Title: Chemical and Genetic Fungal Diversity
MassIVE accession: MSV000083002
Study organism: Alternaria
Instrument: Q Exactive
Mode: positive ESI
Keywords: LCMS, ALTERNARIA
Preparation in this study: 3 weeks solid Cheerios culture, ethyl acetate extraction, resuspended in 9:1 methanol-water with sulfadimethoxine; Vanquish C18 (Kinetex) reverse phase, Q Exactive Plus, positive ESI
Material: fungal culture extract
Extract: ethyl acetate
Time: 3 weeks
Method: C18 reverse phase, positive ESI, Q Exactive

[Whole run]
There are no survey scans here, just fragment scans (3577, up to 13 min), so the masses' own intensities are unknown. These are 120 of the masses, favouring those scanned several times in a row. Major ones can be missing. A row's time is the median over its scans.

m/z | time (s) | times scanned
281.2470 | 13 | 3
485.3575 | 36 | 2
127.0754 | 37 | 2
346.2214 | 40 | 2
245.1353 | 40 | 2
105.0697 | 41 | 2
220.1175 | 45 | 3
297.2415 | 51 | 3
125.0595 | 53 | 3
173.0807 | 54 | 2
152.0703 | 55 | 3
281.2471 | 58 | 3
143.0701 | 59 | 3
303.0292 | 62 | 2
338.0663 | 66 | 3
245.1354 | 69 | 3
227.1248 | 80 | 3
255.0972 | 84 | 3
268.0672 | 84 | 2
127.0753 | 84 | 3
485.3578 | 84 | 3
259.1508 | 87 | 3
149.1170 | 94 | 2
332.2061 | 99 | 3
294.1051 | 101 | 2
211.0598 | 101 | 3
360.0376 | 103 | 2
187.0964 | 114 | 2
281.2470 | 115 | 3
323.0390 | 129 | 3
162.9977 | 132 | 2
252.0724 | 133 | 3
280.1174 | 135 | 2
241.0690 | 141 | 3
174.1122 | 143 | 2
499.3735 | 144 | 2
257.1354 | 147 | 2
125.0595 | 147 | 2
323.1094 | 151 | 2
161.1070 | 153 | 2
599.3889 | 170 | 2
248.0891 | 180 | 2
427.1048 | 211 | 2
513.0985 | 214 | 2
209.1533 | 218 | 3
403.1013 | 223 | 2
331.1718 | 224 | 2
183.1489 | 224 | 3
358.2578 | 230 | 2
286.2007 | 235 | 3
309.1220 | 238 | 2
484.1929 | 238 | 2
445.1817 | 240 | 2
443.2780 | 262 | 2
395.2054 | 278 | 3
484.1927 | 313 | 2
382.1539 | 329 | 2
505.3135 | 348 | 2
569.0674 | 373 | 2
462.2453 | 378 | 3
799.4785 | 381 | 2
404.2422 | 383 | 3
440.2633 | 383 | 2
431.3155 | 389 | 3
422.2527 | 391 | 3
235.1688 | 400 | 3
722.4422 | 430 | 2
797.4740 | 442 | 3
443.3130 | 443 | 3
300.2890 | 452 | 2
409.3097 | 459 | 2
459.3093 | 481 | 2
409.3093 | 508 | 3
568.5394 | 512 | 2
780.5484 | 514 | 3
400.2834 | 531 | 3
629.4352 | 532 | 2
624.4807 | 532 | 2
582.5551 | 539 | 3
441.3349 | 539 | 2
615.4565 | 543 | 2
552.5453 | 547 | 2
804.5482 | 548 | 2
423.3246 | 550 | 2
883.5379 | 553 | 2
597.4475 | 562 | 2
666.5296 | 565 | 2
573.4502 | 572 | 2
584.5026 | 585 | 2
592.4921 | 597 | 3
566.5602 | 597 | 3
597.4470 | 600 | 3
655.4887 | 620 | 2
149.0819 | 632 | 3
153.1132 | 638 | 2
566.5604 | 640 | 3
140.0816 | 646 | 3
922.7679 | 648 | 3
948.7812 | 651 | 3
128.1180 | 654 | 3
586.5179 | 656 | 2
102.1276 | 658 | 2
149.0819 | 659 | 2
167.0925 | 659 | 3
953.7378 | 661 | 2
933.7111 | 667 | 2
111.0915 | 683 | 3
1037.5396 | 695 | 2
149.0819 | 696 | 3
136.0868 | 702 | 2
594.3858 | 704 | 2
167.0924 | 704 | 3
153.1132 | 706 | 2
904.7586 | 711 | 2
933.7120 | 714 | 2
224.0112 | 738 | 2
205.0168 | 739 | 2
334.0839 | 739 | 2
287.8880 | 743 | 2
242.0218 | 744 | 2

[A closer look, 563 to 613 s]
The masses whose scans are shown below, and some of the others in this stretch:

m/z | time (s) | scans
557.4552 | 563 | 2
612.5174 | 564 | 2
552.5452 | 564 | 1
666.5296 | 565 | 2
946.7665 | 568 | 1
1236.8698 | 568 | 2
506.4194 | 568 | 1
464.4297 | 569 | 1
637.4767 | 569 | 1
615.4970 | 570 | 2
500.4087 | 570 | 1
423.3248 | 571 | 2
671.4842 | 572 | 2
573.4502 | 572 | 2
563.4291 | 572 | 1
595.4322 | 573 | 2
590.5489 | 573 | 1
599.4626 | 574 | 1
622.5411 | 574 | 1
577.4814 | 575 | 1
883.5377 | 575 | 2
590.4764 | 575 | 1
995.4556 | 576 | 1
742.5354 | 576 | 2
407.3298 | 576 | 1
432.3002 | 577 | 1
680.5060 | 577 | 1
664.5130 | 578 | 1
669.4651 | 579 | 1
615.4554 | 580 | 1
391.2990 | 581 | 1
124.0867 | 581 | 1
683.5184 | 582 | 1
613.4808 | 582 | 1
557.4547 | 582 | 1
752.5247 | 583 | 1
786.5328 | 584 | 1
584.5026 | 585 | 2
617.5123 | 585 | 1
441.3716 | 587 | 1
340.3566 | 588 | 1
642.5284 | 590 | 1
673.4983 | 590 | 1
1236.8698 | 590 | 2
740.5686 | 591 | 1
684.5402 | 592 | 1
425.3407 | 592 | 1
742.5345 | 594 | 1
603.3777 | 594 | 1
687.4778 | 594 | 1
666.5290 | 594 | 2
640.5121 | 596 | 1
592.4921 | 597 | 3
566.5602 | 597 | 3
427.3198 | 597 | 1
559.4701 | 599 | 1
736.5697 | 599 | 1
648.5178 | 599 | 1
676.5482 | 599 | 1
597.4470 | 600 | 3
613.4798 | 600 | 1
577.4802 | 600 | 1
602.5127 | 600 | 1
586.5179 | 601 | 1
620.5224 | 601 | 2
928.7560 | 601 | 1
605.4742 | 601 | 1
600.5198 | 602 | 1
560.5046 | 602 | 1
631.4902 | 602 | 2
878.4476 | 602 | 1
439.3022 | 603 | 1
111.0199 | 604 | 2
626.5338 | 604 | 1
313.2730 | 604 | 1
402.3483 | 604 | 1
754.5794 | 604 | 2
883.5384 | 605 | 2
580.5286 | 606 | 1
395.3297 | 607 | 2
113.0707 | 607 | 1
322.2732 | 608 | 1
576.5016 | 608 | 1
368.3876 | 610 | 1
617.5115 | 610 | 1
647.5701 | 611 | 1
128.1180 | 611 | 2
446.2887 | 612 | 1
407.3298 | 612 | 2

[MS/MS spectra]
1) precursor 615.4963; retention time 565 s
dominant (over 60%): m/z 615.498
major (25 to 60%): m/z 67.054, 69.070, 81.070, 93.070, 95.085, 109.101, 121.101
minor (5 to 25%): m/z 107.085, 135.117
Composition C39H67O5+; not identified further. Confidence 0.99. Class: Glycerolipids.
Fragment ions: 615.498: C39H67O5+ precursor | 135.117: C10H15+ | 121.101: C9H13+ | 109.101: C8H13+ | 107.085: C8H11+ | 95.085: C7H11+ | 93.070: C7H9+ | 81.070: C6H9+ | 69.070: C5H9+ | 67.054: C5H7+

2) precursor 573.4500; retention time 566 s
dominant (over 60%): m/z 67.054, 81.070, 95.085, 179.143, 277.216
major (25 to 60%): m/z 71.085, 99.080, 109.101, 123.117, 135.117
Ion formula probably C36H61O5+. Confidence 0.55.
Fragment ions: 277.216: C18H29O2+ | 179.143: C12H19O+ | 135.117: C10H15+ | 123.117: C9H15+ | 109.101: C8H13+ | 99.080: C6H11O+ | 95.085: C7H11+ | 81.070: C6H9+ | 71.085: C5H11+ | 67.054: C5H7+

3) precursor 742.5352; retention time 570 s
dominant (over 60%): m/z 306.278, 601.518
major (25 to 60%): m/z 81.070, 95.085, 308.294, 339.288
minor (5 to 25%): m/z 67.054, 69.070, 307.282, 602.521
Lipid: PE 36:3 (C41H76NO8P, [M+H]+).
Fragment ions: 601.518: C39H69O4+ | 339.288: C21H39O3+ | 308.294: C20H38NO+ | 306.278: C20H36NO+ | 95.085: C7H11+ | 81.070: C6H9+ | 69.070: C5H9+ | 67.054: C5H7+

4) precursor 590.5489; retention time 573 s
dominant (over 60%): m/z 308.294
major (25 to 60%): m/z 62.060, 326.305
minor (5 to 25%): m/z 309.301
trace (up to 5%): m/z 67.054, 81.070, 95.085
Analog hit: Cer 36:2;O2 | [M+H-H2O]+ | delta +44.0262 | +C2H4O. Ion formula C38H72NO3+. The scaffold is a hypothesis.
Fragment ions: 326.305: C20H40NO2+ | 308.294: C20H38NO+ | 95.085: C7H11+ | 81.070: C6H9+

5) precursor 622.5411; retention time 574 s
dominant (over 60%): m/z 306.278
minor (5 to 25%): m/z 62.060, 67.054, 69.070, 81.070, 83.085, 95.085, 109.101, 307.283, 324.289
Composition C38H72NO5+; not identified further. Confidence 0.95.
Fragment ions: 324.289: C20H38NO2+ | 306.278: C20H36NO+ | 109.101: C8H13+ | 95.085: C7H11+ | 83.085: C6H11+ | 81.070: C6H9+ | 69.070: C5H9+ | 67.054: C5H7+ | 62.060: C2H8NO+

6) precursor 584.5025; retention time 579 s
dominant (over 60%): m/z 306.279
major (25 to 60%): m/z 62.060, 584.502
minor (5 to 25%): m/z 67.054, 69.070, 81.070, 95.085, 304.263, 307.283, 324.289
Ion C38H66NO3+, likely [M+H]+ of C38H65NO3; structure open. Confidence 0.71.
Fragment ions: 584.502: C38H66NO3+ precursor | 324.289: C20H38NO2+ | 306.279: C20H36NO+ | 304.263: C20H34NO+ | 95.085: C7H11+ | 81.070: C6H9+ | 69.070: C5H9+ | 67.054: C5H7+ | 62.060: C2H8NO+
Structure candidates for C38H65NO3 [M+H]+, most likely first: CCC=CCC=CCC=CCCCCCCCC(=O)OCCNC(=O)CCCCCCCC=CCC=CCCCCC (in silico) 10% | CCC=CCC=CCC=CCCCCCCCC(=O)N(CCO)C(=O)CCCCCCCC=CCC=CCCCCC (in silico) 5% | other 85%

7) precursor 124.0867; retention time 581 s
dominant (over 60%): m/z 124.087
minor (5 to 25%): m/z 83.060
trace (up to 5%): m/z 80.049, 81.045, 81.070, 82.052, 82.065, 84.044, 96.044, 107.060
Composition C6H10N3+; not identified further. Confidence 1.00.
Fragment ions: 124.087: C6H10N3+ precursor | 107.060: C6H7N2+ (NH3 lost) | 83.060: C4H7N2+ (C2H3N lost) | 82.065: C5H8N+ (CH2N2 lost) | 81.045: C4H5N2+ (C2H5N lost) | 80.049: C5H6N+ (CH4N2 lost)

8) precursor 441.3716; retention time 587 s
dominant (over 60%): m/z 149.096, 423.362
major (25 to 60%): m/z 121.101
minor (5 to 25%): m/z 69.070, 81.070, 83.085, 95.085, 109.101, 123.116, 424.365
Composition C30H49O2+; not identified further. Confidence 1.00. Class: Prenol lipids.
Fragment ions: 423.362: C30H47O+ (H2O lost) | 149.096: C10H13O+ | 123.116: C9H15+ | 121.101: C9H13+ | 109.101: C8H13+ | 95.085: C7H11+ | 83.085: C6H11+ | 81.070: C6H9+ | 69.070: C5H9+

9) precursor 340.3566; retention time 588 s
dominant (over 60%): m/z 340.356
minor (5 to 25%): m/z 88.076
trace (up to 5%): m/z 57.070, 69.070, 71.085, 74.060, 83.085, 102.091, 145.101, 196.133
Ion C22H46NO+, likely [M+H]+ of C22H45NO; structure open. Confidence 0.98.
Fragment ions: 340.356: C22H46NO+ precursor | 102.091: C5H12NO+ | 88.076: C4H10NO+ | 83.085: C6H11+ | 74.060: C3H8NO+ | 71.085: C5H11+ | 69.070: C5H9+ | 57.070: C4H9+
Structure candidates for C22H45NO [M+H]+, most likely first: Docosanamide, CCCCCCCCCCCCCCCCCCCCCC(N)=O 44% | other 56%

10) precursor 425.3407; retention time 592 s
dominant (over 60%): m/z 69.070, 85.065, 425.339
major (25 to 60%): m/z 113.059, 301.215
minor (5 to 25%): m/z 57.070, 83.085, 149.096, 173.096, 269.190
Ion C29H45O2+, likely [M+H]+ of C29H44O2; structure open. Confidence 0.81.
Fragment ions: 425.339: C29H45O2+ precursor | 301.215: C20H29O2+ | 269.190: C19H25O+ | 173.096: C12H13O+ | 149.096: C10H13O+ | 113.059: C6H9O2+ | 85.065: C5H9O+ | 83.085: C6H11+ | 69.070: C5H9+ | 57.070: C4H9+

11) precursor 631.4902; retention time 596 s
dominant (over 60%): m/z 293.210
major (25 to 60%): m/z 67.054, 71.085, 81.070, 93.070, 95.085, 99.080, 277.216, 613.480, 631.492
Ion C39H67O6+, likely [M+H]+ of C39H66O6; structure open. Confidence 0.97.
Fragment ions: 631.492: C39H67O6+ precursor | 613.480: C39H65O5+ (H2O lost) | 293.210: C18H29O3+ | 277.216: C18H29O2+ | 99.080: C6H11O+ | 95.085: C7H11+ | 93.070: C7H9+ | 81.070: C6H9+ | 71.085: C5H11+ | 67.054: C5H7+

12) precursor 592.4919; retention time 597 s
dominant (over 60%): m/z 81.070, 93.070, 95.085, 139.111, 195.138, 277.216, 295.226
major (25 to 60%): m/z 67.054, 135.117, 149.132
Ion formula probably C36H66NO5+. Confidence 0.55.
Fragment ions: 295.226: C18H31O3+ | 277.216: C18H29O2+ | 195.138: C12H19O2+ | 149.132: C11H17+ | 139.111: C9H15O+ | 135.117: C10H15+ | 95.085: C7H11+ | 93.070: C7H9+ | 81.070: C6H9+ | 67.054: C5H7+

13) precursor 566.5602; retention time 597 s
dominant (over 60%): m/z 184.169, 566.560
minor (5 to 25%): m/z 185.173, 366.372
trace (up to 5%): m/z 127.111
Ion C35H72N3O2+, likely [M+H]+ of C35H71N3O2; structure open. Confidence 0.88.
Fragment ions: 566.560: C35H72N3O2+ precursor | 366.372: C24H48NO+ | 184.169: C11H22NO+
Structure candidates for C35H71N3O2 [M+H]+, most likely first: CCCCCCCCCCCCCCCCCCCC(=O)NCCCCNCCCNC(=O)CCCCCCC (in silico) 14% | other 86%

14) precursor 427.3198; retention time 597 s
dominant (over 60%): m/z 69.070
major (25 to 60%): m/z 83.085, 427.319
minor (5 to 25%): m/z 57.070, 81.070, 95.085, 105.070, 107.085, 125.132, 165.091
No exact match. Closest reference: Ergosterol peroxide, CC(C)C(C)C=CC(C)C1CCC2C1(C)CCC1C23C=CC2(CC(O)CCC12C)OO3 ([M+H]+ 429.3363), shifted by -2.0157 (-H2). Ion C28H43O3+, neutral C28H42O3. The scaffold is a hypothesis.
Fragment ions: 427.319: C28H43O3+ precursor | 107.085: C8H11+ | 105.070: C8H9+ | 95.085: C7H11+ | 83.085: C6H11+ | 81.070: C6H9+ | 69.070: C5H9+ | 57.070: C4H9+

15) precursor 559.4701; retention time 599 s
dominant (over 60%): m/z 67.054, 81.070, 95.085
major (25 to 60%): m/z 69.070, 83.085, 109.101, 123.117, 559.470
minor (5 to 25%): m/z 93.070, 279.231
Ion formula probably C36H63O4+. Confidence 0.82.
Fragment ions: 559.470: C36H63O4+ precursor | 279.231: C18H31O2+ | 123.117: C9H15+ | 109.101: C8H13+ | 95.085: C7H11+ | 93.070: C7H9+ | 83.085: C6H11+ | 81.070: C6H9+ | 69.070: C5H9+ | 67.054: C5H7+

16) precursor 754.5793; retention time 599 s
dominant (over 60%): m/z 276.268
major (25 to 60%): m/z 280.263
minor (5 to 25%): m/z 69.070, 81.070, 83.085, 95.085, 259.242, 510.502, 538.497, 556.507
Ion C43H80NO9+, likely [M+H]+ of C43H79NO9; structure open. Confidence 0.91.
Fragment ions: 556.507: C37H66NO2+ | 510.502: C36H64N+ | 280.263: C18H34NO+ | 276.268: C19H34N+ | 259.242: C19H31+ | 95.085: C7H11+ | 83.085: C6H11+ | 81.070: C6H9+ | 69.070: C5H9+

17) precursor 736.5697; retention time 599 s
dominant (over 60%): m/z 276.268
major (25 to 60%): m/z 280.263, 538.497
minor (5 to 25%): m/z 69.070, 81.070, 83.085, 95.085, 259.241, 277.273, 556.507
Ion C43H78NO8+, likely [M+H]+ of C43H77NO8; structure open. Confidence 0.94.
Fragment ions: 556.507: C37H66NO2+ | 538.497: C37H64NO+ | 280.263: C18H34NO+ | 276.268: C19H34N+ | 259.241: C19H31+ | 95.085: C7H11+ | 83.085: C6H11+ | 81.070: C6H9+ | 69.070: C5H9+

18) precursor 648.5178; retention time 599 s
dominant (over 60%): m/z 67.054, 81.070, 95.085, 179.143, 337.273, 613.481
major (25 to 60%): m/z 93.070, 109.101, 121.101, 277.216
Appears at about the same time as scan 11, and together they fit one molecule, C39H66O6, as [M+H]+ there and [M+NH4]+ here. So this ion is probably C39H70NO6+.
Fragment ions: 613.481: C39H65O5+ (H2O + NH3 lost) | 337.273: C21H37O3+ | 277.216: C18H29O2+ | 179.143: C12H19O+ | 121.101: C9H13+ | 109.101: C8H13+ | 95.085: C7H11+ | 93.070: C7H9+ | 81.070: C6H9+ | 67.054: C5H7+

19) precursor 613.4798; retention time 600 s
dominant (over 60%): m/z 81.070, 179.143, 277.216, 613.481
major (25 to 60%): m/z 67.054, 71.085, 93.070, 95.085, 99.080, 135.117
Appears at about the same time as scan 11, and the two masses fit one molecule, C39H66O6, as [M+H]+ there and [M+H-H2O]+ here. The ion is then C39H65O5+.
Fragment ions: 613.481: C39H65O5+ precursor | 277.216: C18H29O2+ | 179.143: C12H19O+ | 135.117: C10H15+ | 99.080: C6H11O+ | 95.085: C7H11+ | 93.070: C7H9+ | 81.070: C6H9+ | 71.085: C5H11+ | 67.054: C5H7+

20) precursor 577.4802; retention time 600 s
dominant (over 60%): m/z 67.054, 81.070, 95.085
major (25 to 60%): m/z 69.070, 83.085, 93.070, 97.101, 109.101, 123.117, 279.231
Formula only (level 4): C36H64O5, [M+H]+.
Fragment ions: 279.231: C18H31O2+ | 123.117: C9H15+ | 109.101: C8H13+ | 97.101: C7H13+ | 95.085: C7H11+ | 93.070: C7H9+ | 83.085: C6H11+ | 81.070: C6H9+ | 69.070: C5H9+ | 67.054: C5H7+

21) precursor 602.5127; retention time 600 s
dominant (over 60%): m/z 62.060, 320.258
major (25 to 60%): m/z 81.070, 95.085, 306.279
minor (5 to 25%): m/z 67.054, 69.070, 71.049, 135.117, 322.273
Ion formula probably C38H68NO4+. Confidence 0.67.
Fragment ions: 322.273: C20H36NO2+ | 320.258: C20H34NO2+ | 306.279: C20H36NO+ | 135.117: C10H15+ | 95.085: C7H11+ | 81.070: C6H9+ | 71.049: C4H7O+ | 69.070: C5H9+ | 67.054: C5H7+ | 62.060: C2H8NO+

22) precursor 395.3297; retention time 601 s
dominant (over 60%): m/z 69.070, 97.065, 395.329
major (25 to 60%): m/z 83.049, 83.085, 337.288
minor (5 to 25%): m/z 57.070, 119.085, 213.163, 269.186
Composition C28H43O+; not identified further. Confidence 0.95.
Fragment ions: 395.329: C28H43O+ precursor | 337.288: C25H37+ (C3H6O lost) | 213.163: C16H21+ | 119.085: C9H11+ | 97.065: C6H9O+ | 83.085: C6H11+ | 83.049: C5H7O+ | 69.070: C5H9+ | 57.070: C4H9+

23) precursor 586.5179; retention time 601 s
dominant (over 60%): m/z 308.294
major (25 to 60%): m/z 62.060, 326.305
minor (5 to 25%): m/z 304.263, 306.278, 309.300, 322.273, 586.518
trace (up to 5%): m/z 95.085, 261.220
Ion formula probably C38H68NO3+. Confidence 0.78.
Fragment ions: 586.518: C38H68NO3+ precursor | 326.305: C20H40NO2+ | 322.273: C20H36NO2+ | 308.294: C20H38NO+ | 306.278: C20H36NO+ | 304.263: C20H34NO+ | 261.220: C18H29O+ | 95.085: C7H11+ | 62.060: C2H8NO+

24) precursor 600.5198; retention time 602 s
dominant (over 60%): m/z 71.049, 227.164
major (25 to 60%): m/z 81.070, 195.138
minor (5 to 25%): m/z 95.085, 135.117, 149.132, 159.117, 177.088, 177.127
Fragments with one fitting formula: 159.117 C12H15+, 149.132 C11H17+, 135.117 C10H15+, 95.085 C7H11+, 81.070 C6H9+, 71.049 C4H7O+. Candidate ion formulas, none certain: C35H70NO6+ 0.29.

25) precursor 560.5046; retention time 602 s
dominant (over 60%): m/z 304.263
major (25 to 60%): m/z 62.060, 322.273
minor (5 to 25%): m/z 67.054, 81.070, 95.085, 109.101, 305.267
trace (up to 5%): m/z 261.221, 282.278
Ion formula probably C36H66NO3+. A better scan would help confirm this. Confidence 0.64.
Fragment ions: 322.273: C20H36NO2+ | 304.263: C20H34NO+ | 282.278: C18H36NO+ | 109.101: C8H13+ | 95.085: C7H11+ | 81.070: C6H9+ | 67.054: C5H7+ | 62.060: C2H8NO+

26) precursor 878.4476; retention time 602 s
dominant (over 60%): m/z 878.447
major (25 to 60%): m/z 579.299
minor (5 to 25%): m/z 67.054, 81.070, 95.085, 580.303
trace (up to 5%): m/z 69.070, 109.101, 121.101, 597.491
Fragments with one fitting formula: 121.101 C9H13+, 109.101 C8H13+, 95.085 C7H11+, 81.070 C6H9+, 69.070 C5H9+, 67.054 C5H7+.

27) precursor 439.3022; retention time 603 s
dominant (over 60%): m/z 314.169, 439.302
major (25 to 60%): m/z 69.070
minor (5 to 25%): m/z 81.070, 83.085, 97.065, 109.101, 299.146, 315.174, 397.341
Fragments with one fitting formula: 109.101 C8H13+, 97.065 C6H9O+, 83.085 C6H11+, 81.070 C6H9+, 69.070 C5H9+.

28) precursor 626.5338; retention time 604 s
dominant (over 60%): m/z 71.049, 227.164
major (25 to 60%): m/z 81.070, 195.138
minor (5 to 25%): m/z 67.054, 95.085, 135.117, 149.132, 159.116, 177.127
Ion C37H72NO6+, likely [M+NH4]+ of C37H68O6; structure open. Confidence 0.72.
Fragment ions: 227.164: C13H23O3+ | 195.138: C12H19O2+ | 177.127: C12H17O+ | 159.116: C12H15+ | 149.132: C11H17+ | 135.117: C10H15+ | 95.085: C7H11+ | 81.070: C6H9+ | 71.049: C4H7O+ | 67.054: C5H7+

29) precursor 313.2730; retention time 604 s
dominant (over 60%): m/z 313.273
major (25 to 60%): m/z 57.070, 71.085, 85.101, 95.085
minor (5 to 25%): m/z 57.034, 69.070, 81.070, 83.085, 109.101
Composition C19H37O3+; not identified further. Confidence 1.00.
Fragment ions: 313.273: C19H37O3+ precursor | 109.101: C8H13+ | 95.085: C7H11+ | 85.101: C6H13+ | 83.085: C6H11+ | 81.070: C6H9+ | 71.085: C5H11+ | 69.070: C5H9+ | 57.070: C4H9+ | 57.034: C3H5O+

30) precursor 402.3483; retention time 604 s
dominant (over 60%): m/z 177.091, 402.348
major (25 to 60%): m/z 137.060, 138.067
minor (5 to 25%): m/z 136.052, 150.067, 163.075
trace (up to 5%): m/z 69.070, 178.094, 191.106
Fragments with one fitting formula: 137.060 C8H9O2+, 69.070 C5H9+. Candidate ion formulas, none certain: C23H49NO2P+ 0.09.

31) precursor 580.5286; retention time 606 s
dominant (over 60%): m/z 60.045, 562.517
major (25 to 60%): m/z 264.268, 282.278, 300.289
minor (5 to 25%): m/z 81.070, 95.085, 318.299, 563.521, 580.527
A weak lead: Cer 36:2;O3, C36H69NO4, [M+H]+. Confidence 0.51.
Fragment ions: 580.527: C36H70NO4+ precursor | 562.517: C36H68NO3+ (H2O lost) | 318.299: C18H40NO3+ | 300.289: C18H38NO2+ | 282.278: C18H36NO+ | 264.268: C18H34N+ | 95.085: C7H11+ | 81.070: C6H9+ | 60.045: C2H6NO+

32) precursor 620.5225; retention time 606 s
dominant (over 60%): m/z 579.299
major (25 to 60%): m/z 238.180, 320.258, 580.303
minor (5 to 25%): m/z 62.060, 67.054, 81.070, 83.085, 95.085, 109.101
Ion formula probably C38H70NO5+. A better scan would help confirm this. Confidence 0.75.
Fragment ions: 320.258: C20H34NO2+ | 238.180: C14H24NO2+ | 109.101: C8H13+ | 95.085: C7H11+ | 83.085: C6H11+ | 81.070: C6H9+ | 67.054: C5H7+

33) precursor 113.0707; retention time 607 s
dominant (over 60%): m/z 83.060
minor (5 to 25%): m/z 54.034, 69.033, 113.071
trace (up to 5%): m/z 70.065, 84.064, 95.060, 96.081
Composition C5H9N2O+; not identified further. Confidence 1.00.
Fragment ions: 113.071: C5H9N2O+ precursor | 83.060: C4H7N2+ (CH2O lost) | 70.065: C4H8N+ (HNCO lost) | 69.033: C4H5O+ (CH4N2 lost) | 54.034: C3H4N+ (C2H5NO lost)

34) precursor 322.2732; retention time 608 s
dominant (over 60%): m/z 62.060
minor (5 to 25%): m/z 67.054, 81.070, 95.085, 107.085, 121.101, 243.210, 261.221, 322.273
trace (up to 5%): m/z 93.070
Composition C20H36NO2+; not identified further. Confidence 1.00. Class: Organonitrogen compounds.
Fragment ions: 322.273: C20H36NO2+ precursor | 261.221: C18H29O+ (C2H7NO lost) | 243.210: C18H27+ | 121.101: C9H13+ | 107.085: C8H11+ | 95.085: C7H11+ | 93.070: C7H9+ | 81.070: C6H9+ | 67.054: C5H7+ | 62.060: C2H8NO+

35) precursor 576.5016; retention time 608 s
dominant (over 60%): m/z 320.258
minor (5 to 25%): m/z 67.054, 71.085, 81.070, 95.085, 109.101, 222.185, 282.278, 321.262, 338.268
Fragments with one fitting formula: 109.101 C8H13+, 95.085 C7H11+, 81.070 C6H9+, 71.085 C5H11+, 67.054 C5H7+.

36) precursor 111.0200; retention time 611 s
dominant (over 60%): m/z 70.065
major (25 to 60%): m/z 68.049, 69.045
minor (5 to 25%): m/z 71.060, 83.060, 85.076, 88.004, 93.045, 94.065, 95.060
No annotation.

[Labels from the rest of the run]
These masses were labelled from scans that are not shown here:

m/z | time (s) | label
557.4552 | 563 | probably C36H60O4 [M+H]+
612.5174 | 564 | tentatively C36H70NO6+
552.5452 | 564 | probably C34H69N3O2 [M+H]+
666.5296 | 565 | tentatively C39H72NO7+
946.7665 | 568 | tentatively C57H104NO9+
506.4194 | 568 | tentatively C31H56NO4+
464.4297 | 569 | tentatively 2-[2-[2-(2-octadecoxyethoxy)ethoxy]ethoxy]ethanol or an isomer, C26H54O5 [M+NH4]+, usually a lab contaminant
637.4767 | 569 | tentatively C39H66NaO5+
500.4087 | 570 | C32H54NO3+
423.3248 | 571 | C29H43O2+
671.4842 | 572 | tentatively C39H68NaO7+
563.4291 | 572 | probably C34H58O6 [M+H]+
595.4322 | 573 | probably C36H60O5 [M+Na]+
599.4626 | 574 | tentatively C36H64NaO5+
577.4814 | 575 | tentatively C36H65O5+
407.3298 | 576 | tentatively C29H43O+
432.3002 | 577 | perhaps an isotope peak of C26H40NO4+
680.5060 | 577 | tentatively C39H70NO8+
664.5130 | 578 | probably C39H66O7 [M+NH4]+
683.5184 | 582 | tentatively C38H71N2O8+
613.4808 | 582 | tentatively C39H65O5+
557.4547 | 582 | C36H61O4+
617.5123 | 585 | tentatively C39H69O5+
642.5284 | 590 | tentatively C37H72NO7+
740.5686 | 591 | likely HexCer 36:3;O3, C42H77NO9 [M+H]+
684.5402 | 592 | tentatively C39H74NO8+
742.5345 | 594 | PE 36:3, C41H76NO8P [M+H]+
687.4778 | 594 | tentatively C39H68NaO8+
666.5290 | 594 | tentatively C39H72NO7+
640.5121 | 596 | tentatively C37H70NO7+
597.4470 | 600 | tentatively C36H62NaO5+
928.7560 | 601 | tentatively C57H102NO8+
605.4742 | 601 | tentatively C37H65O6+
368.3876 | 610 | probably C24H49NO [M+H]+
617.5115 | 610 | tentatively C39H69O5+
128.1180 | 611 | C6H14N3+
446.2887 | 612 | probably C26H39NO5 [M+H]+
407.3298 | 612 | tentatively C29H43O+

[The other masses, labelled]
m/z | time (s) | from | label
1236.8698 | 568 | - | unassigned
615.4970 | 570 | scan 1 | C39H67O5+
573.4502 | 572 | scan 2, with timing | probably [M+H]+ of the molecule that gives 595.4322 (C36H60O5)
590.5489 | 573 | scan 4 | C38H72NO3+
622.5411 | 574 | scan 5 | C38H72NO5+
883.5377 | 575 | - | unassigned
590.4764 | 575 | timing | probably [M+NH4]+ of the molecule that gives 595.4322 (C36H60O5)
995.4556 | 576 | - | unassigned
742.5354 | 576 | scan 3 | PE 36:3, C41H76NO8P [M+H]+
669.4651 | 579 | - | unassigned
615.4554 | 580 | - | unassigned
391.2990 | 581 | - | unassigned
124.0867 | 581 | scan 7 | C6H10N3+
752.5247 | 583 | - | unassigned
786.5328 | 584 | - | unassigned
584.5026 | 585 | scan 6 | probably C38H65NO3 [M+H]+
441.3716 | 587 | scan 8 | C30H49O2+
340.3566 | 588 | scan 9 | probably C22H45NO [M+H]+
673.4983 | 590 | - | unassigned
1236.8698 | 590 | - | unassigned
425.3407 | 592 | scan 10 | probably C29H44O2 [M+H]+
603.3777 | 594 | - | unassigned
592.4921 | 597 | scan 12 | tentatively C36H66NO5+
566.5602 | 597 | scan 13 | probably C35H71N3O2 [M+H]+
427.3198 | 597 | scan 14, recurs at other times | probably C28H42O3 [M+H]+ (perhaps background, or a peak's tail)
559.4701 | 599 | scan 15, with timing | probably [M+H-H2O]+ of the molecule that gives 577.4802 (C36H64O5)
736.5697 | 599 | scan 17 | probably C43H77NO8 [M+H]+
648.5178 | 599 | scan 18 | C39H70NO6+
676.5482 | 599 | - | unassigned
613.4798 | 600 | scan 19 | tentatively C39H65O5+
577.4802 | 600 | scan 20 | probably C36H64O5 [M+H]+
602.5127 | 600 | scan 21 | tentatively C38H68NO4+
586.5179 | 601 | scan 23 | tentatively C38H68NO3+
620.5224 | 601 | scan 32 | tentatively C38H70NO5+
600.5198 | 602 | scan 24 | unassigned
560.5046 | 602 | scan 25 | tentatively C36H66NO3+
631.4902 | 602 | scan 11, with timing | probably C39H66O6 [M+H]+, though it may just be [M+Na]+ of the molecule that gives 626.5338 (C37H68O6)
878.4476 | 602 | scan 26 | unassigned
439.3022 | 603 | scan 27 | unassigned
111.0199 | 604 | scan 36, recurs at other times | unassigned (perhaps background, or a peak's tail)
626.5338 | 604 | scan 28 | probably C37H68O6 [M+NH4]+
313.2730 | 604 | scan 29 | C19H37O3+
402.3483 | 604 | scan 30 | unassigned
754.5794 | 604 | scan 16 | probably C43H79NO9 [M+H]+
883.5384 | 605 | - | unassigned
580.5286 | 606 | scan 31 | tentatively Cer 36:2;O3, C36H69NO4 [M+H]+
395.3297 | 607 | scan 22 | C28H43O+
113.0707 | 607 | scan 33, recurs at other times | C5H9N2O+ (perhaps background, or a peak's tail)
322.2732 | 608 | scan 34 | C20H36NO2+
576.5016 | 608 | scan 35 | unassigned
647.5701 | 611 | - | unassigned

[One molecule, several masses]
- At 573 s, 3 masses probably come from one molecule, C36H60O5: 595.4322 [M+Na]+, 573.4502 [M+H]+ and 590.4764 [M+NH4]+.
- At 600 s, 2 masses probably come from one molecule, C36H64O5: 577.4802 [M+H]+ and 559.4701 [M+H-H2O]+.